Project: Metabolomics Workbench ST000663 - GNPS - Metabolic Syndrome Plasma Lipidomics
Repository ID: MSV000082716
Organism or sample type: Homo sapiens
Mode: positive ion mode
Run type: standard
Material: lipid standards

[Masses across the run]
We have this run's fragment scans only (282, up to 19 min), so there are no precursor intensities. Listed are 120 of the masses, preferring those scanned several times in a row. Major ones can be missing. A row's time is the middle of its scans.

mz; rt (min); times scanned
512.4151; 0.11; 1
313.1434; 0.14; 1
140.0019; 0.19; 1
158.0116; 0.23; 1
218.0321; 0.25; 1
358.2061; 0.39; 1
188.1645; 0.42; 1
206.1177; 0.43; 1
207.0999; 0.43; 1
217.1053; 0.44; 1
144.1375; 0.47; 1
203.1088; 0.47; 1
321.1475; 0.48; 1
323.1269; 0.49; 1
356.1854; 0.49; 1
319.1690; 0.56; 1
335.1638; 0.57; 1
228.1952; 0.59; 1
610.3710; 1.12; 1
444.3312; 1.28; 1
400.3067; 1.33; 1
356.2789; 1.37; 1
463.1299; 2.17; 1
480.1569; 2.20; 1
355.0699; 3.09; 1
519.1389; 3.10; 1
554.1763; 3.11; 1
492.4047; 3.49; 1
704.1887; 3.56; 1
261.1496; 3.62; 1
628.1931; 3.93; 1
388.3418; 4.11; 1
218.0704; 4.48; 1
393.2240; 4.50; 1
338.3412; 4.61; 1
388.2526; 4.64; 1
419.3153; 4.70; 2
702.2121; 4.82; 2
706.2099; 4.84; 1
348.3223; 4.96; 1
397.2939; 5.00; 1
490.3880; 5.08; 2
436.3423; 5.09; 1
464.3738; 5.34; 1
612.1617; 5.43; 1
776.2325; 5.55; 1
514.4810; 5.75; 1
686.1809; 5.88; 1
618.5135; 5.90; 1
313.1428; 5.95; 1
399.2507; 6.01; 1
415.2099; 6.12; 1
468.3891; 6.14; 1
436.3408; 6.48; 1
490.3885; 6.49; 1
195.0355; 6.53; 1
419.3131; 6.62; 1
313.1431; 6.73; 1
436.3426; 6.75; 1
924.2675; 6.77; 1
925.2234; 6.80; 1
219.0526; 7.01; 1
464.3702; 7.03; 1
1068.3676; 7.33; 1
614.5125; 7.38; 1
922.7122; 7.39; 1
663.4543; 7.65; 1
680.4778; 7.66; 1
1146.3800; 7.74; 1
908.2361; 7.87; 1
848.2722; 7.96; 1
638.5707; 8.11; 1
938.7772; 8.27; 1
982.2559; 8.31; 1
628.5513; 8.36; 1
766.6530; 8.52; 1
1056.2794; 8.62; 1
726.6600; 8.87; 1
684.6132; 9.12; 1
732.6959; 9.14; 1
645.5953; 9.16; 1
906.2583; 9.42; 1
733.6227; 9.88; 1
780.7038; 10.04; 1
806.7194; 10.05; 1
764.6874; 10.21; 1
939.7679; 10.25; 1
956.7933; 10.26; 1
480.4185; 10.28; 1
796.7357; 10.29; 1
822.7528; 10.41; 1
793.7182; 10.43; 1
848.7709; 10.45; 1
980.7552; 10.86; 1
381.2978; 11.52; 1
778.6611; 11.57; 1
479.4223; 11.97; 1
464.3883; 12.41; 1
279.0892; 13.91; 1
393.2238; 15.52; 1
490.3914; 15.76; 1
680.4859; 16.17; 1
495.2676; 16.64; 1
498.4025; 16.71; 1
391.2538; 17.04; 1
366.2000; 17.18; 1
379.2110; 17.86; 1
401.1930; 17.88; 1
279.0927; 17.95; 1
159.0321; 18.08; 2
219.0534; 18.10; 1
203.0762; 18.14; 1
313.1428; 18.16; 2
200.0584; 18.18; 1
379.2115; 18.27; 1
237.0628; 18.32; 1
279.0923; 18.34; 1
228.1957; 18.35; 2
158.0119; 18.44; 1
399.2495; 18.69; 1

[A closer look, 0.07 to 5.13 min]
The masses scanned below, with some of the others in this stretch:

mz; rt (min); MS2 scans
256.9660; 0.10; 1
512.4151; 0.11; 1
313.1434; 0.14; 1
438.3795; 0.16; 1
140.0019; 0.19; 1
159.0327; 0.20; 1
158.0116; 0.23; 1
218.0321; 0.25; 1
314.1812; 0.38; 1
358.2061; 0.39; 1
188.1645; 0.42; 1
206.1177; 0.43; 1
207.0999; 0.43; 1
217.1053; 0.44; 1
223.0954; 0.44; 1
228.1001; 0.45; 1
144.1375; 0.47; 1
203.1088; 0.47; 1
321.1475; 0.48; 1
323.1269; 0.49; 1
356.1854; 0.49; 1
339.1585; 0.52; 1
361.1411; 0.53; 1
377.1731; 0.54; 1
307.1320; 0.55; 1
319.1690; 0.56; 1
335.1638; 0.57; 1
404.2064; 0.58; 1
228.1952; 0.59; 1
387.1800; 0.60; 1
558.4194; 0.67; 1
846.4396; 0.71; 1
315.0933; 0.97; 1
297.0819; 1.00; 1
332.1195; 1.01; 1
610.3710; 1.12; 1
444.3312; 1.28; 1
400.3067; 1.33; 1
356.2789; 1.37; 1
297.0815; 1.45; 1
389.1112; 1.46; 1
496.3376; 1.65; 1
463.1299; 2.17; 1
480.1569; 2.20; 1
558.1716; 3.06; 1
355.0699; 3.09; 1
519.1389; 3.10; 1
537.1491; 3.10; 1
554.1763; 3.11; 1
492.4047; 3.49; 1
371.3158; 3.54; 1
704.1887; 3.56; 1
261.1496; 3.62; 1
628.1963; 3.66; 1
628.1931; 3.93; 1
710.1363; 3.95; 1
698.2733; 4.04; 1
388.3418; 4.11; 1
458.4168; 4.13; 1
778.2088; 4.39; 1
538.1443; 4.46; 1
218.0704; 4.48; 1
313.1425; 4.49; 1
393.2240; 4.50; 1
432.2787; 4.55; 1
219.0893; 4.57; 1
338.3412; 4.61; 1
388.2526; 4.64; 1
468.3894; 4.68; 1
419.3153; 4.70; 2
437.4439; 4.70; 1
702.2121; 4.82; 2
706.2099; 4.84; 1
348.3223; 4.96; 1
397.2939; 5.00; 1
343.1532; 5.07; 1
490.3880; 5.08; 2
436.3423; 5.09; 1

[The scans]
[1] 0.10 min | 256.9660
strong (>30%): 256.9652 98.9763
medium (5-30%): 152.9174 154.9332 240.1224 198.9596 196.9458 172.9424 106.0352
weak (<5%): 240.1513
Reads as inorganic or metal-containing ion. This scan alone may not settle the call. Estimated probability 0.76.

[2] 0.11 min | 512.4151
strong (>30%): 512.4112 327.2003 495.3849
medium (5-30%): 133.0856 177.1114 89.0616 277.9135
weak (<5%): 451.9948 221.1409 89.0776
Likely formula C26H54O8 ([M+NH4]+, ion C26H58NO8+). Estimated probability 0.96.
Chance of each structure for C26H54O8 [M+NH4]+:
  Dodecylheptaglycol, CCCCCCCCCCCCOCCOCCOCCOCCOCCOCCOCCO (18%)
  CCCCCCCCCCC(C)OCCOCCOCCOCCOCCOCCOCCO (in silico) (7%)
  CCCCCCCC(CCCC)OCCOCCOCCOCCOCCOCCOCCO (6%)
  none of these (69%)

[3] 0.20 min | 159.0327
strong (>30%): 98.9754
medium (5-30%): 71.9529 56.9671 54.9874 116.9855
Reads as inorganic or metal-containing ion. Estimated probability 0.80.

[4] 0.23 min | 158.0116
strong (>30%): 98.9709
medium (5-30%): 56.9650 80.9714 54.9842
Reads as inorganic or metal-containing ion. Estimated probability 0.80.

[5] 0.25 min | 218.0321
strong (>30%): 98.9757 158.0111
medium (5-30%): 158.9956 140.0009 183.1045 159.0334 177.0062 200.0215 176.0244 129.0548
Reads as calcium adduct ion (CaC6H12NO5+). Estimated probability 0.62.

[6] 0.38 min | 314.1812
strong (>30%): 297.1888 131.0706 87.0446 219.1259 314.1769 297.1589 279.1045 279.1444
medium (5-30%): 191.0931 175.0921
Precursor loses H2O + NH3 to 279.1444. Fragments with one fitting formula: 87.0446 C4H7O2+. Formula: undetermined. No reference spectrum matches.

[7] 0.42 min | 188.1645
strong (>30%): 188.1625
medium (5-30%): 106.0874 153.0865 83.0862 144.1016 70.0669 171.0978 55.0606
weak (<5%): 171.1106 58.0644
Fragments with one fitting formula: 106.0874 C4H12NO2+, 83.0862 C6H11+, 58.0644 C3H8N+. Formula: undetermined. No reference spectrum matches.

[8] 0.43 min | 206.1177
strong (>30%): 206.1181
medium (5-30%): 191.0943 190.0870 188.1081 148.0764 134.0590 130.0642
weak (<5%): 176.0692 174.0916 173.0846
The ion is C12H16NO2+. Estimated probability 0.99.

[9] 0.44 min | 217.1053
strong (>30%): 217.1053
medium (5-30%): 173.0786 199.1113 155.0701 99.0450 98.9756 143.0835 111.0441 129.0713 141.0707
[M+Na]+ of C9H14N4O; best candidate, uncertain: Azimexon, CC(C)(N1CC1C#N)N1CC1C(N)=O.

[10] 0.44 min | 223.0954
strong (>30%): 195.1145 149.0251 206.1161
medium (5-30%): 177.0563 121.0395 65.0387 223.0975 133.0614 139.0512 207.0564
Best ion formula, uncertain: C11H12N4Na+.

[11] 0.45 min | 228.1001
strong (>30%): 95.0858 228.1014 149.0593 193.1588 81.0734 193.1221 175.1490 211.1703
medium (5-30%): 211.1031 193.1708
The ion is C12H15NNaO2+. This ion alone may not settle the call.

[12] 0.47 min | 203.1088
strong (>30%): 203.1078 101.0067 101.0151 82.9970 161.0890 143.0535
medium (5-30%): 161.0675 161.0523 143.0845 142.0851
Formula: undetermined. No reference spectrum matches.

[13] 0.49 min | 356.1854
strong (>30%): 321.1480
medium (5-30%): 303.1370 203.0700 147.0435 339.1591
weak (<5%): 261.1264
Reads as calcium adduct ion (CaC17H32O5+). Estimated probability 0.74.

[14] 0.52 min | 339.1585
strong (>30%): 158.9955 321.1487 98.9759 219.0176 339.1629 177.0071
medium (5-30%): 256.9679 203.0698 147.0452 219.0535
Precursor loses H2O to 321.1487. Best ion formula, uncertain: C21H23O4+. This ion alone may not settle the call. Some main peaks are unassigned, so the spectrum may be mixed.

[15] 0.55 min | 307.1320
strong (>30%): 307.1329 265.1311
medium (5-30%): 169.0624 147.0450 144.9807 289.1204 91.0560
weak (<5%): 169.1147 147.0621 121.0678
Precursor loses H2O to 289.1204. The ion is C20H19O3+. This scan alone may not settle the call.

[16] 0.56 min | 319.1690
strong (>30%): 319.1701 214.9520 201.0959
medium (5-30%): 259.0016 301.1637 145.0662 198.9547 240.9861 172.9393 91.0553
Formula: undetermined. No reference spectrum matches.

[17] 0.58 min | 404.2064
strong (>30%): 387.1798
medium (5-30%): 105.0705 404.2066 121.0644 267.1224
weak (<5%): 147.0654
Likely formula C22H26O6 ([M+NH4]+, ion C22H30NO6+). Estimated probability 0.99.
Chance of each structure for C22H26O6 [M+NH4]+:
  Cc1ccc(C2OC3COC(c4ccc(C)cc4)OC3C(C(O)CO)O2)cc1 (47%)
  Cc1cccc(C2OC3COC(c4cccc(C)c4)OC3C(C(O)CO)O2)c1 (6%)
  Cc1ccccc1C1OC2COC(c3ccccc3C)OC2C(C(O)CO)O1 (5%)
  Cc1ccc(C2OCC(C3OC(c4ccc(C)cc4)OC3C(O)CO)O2)cc1 (4%)
  none of these (38%)

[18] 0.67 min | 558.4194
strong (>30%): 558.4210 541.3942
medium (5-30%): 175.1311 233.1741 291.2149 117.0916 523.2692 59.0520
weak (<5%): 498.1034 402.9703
Precursor loses NH3 to 541.3942. Best ion formula, uncertain: C27H60NO10+. This spectrum alone may not be enough to confirm it. Estimated probability 0.54.

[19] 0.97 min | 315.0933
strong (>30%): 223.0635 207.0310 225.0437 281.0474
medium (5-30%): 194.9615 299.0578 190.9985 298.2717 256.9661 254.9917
Formula: undetermined. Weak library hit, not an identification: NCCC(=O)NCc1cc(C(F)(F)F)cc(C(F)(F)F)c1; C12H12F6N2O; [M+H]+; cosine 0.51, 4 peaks.

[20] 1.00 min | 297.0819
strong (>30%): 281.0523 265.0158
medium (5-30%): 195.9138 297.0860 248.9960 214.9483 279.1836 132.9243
Reads as siloxane background ion. Estimated probability 0.95.

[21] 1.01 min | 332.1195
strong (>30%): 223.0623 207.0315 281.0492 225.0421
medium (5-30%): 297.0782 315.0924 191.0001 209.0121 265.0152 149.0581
Reads as siloxane background ion. Estimated probability 0.95.

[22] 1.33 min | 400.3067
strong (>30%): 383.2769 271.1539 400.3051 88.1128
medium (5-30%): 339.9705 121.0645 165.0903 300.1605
The ion is C22H42NO5+. Estimated probability 0.99.

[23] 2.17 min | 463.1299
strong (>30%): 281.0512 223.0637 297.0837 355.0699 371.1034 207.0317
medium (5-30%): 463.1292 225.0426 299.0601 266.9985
Formula: undetermined. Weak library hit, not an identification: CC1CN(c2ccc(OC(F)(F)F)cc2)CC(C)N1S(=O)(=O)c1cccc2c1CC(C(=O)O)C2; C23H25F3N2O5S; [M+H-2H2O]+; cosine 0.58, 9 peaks.

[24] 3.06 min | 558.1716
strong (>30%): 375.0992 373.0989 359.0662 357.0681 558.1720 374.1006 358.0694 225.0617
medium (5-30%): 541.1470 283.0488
Precursor loses NH3 to 541.1470. Formula candidates: C26H28N3O11+ 0.32; C27H32N3O6S2+ 0.12; C23H32N3O11S+ 0.10. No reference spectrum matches.

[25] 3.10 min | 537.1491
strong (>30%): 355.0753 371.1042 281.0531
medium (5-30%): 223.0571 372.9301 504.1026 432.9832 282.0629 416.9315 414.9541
Reads as siloxane background ion. Estimated probability 0.95.

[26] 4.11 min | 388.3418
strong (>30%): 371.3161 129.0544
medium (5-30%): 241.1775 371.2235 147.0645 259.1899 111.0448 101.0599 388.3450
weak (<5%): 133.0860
The ion is C22H46NO4+. Estimated probability 1.00.

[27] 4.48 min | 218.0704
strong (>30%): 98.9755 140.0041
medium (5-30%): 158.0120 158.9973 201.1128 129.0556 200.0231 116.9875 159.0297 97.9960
Reads as calcium adduct ion (CaC7H16NO4+). Estimated probability 0.62.

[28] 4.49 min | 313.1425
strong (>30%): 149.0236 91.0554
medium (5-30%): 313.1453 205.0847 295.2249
Likely Benzyl butyl phthalate, CCCCOC(=O)c1ccccc1C(=O)OCc1ccccc1 or a close isomer (C19H20O4, [M+H]+). Estimated probability 0.81. Class: Benzene and substituted derivatives.
Chance of each structure for C19H20O4 [M+H]+:
  Benzyl butyl phthalate, CCCCOC(=O)c1ccccc1C(=O)OCc1ccccc1 (45%)
  none of these (55%)

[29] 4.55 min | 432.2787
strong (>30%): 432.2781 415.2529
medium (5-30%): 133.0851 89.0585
Precursor loses NH3 to 415.2529. Likely Nonaethylene glycol, OCCOCCOCCOCCOCCOCCOCCOCCOCCO or a close isomer (C18H38O10, [M+NH4]+). Estimated probability 0.87. Class: Organooxygen compounds.
Chance of each structure for C18H38O10 [M+NH4]+:
  Nonaethylene glycol, OCCOCCOCCOCCOCCOCCOCCOCCOCCO (43%)
  none of these (57%)

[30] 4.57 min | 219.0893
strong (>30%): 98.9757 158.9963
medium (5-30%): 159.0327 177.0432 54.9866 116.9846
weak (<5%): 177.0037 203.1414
Reads as metal adduct ion. Estimated probability 0.71.

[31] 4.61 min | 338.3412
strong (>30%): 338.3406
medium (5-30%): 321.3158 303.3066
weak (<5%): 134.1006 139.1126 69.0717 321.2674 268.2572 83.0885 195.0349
Precursor loses NH3 to 321.3158, H2O + NH3 to 303.3066. Tentatively the lipid FA 22:1 amide (C22H43NO, [M+H]+).

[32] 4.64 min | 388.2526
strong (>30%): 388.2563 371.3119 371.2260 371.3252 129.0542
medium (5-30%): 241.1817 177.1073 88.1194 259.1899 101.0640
Precursor loses NH3 to 371.2260. Best ion formula, uncertain: C16H38NO9+.

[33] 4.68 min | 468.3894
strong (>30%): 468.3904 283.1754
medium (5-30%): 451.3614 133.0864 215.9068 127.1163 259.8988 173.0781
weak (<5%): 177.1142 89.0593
Precursor loses NH3 to 451.3614. Tentatively Hexaethylene glycol monododecyl ether, CCCCCCCCCCCCOCCOCCOCCOCCOCCOCCO or a related isomer (C24H50O7, [M+NH4]+). Estimated probability 0.50.
Chance of each structure for C24H50O7 [M+NH4]+:
  Hexaethylene glycol monododecyl ether, CCCCCCCCCCCCOCCOCCOCCOCCOCCOCCO (26%)
  CCCCCCCCCCC(C)OCCOCCOCCOCCOCCOCCO (in silico) (4%)
  CCCCCCCC(CCCC)OCCOCCOCCOCCOCCOCCO (3%)
  none of these (67%)

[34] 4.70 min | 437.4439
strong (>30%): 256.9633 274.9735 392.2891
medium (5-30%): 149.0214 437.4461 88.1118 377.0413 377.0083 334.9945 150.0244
Best ion formula, uncertain: C28H57N2O+. This scan alone may not settle the call. Some main peaks are unassigned, so the spectrum may be mixed.

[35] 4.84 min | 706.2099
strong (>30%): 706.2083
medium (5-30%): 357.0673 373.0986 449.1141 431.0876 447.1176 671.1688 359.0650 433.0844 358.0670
Precursor loses H2O + NH3 to 671.1688. Formula candidates: C29H41NO17P+ 0.10. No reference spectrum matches.

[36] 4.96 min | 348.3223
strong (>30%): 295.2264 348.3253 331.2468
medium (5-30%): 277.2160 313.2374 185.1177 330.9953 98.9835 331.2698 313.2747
Best ion formula, uncertain: C23H42NO+. Some main peaks are unassigned, so the spectrum may be mixed.

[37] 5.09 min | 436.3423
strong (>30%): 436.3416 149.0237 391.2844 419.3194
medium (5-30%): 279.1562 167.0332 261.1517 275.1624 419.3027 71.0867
Precursor loses NH3 to 419.3194, C2H7N to 391.2844. Likely Diisononyl phthalate, CC(C)CCCCCCOC(=O)c1ccccc1C(=O)OCCCCCCC(C)C or a close isomer (C26H42O4, [M+NH4]+). Estimated probability 0.71. Class: Benzene and substituted derivatives. This scan alone may not settle the call.

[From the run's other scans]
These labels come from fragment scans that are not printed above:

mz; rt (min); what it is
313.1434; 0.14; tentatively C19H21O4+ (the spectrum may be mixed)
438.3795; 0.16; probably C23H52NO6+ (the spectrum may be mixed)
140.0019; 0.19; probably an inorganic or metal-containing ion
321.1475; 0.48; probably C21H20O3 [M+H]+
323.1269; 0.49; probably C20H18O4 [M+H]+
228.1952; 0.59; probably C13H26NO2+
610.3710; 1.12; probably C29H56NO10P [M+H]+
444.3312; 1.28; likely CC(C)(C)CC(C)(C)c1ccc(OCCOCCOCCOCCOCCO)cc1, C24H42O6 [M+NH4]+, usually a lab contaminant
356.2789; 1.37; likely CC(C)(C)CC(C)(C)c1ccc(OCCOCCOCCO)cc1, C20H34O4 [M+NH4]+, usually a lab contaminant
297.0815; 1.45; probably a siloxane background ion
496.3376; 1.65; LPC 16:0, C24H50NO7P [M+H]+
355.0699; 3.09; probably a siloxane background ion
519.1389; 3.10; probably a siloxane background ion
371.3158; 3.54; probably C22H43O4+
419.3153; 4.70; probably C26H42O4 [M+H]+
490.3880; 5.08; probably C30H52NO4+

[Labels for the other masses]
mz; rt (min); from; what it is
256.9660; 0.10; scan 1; probably an inorganic or metal-containing ion
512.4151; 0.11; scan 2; probably C26H54O8 [M+NH4]+
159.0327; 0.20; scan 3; probably an inorganic or metal-containing ion
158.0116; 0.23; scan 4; probably an inorganic or metal-containing ion
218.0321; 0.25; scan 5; probably a calcium adduct ion
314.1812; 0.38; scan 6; no label
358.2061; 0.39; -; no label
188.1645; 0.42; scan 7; no label
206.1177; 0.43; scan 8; C12H16NO2+
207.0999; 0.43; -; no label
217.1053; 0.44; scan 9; tentatively Azimexon, C9H14N4O [M+Na]+
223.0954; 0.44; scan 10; tentatively C11H12N4Na+
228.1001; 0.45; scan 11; probably C12H15NNaO2+
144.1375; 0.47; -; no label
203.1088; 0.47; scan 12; no label
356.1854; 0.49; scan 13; probably a calcium adduct ion
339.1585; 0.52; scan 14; tentatively C21H23O4+ (the spectrum may be mixed)
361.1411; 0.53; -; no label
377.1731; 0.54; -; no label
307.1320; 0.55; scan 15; probably C20H19O3+
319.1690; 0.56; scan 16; no label
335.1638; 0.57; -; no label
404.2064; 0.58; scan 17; probably C22H26O6 [M+NH4]+
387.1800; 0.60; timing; probably [M+H]+ of the molecule that gives 404.2064 (C22H26O6)
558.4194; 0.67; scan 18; tentatively C27H60NO10+
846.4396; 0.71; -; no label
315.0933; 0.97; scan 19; no label
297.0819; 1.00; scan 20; probably a siloxane background ion
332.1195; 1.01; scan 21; probably a siloxane background ion
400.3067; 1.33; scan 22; C22H42NO5+
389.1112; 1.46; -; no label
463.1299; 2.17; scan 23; no label
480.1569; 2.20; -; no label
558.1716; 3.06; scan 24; no label
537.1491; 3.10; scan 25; probably a siloxane background ion
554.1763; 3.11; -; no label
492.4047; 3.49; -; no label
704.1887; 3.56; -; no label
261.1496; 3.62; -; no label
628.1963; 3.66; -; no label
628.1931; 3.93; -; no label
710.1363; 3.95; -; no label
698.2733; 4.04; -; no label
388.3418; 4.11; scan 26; C22H46NO4+
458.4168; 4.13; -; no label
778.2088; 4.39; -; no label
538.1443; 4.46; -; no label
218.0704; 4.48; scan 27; probably a calcium adduct ion
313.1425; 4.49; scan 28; likely Benzyl butyl phthalate or an isomer, C19H20O4 [M+H]+, usually a lab contaminant
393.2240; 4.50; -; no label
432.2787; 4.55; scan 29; likely Nonaethylene glycol or an isomer, C18H38O10 [M+NH4]+, usually a lab contaminant
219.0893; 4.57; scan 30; probably a metal adduct ion
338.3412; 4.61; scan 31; tentatively FA 22:1 amide, C22H43NO [M+H]+, usually a lab contaminant
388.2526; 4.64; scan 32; tentatively C16H38NO9+
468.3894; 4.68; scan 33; tentatively Hexaethylene glycol monododecyl ether or an isomer, C24H50O7 [M+NH4]+, usually a lab contaminant
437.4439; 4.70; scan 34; tentatively C28H57N2O+ (the spectrum may be mixed)
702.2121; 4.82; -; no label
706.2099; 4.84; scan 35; no label
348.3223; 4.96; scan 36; tentatively C23H42NO+ (the spectrum may be mixed)
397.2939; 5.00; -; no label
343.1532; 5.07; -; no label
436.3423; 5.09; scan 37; likely Diisononyl phthalate or an isomer, C26H42O4 [M+NH4]+, usually a lab contaminant

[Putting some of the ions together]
- At 0.58 min, 2 masses probably come from one molecule, C22H26O6: 404.2064 [M+NH4]+ and 387.1800 [M+H]+.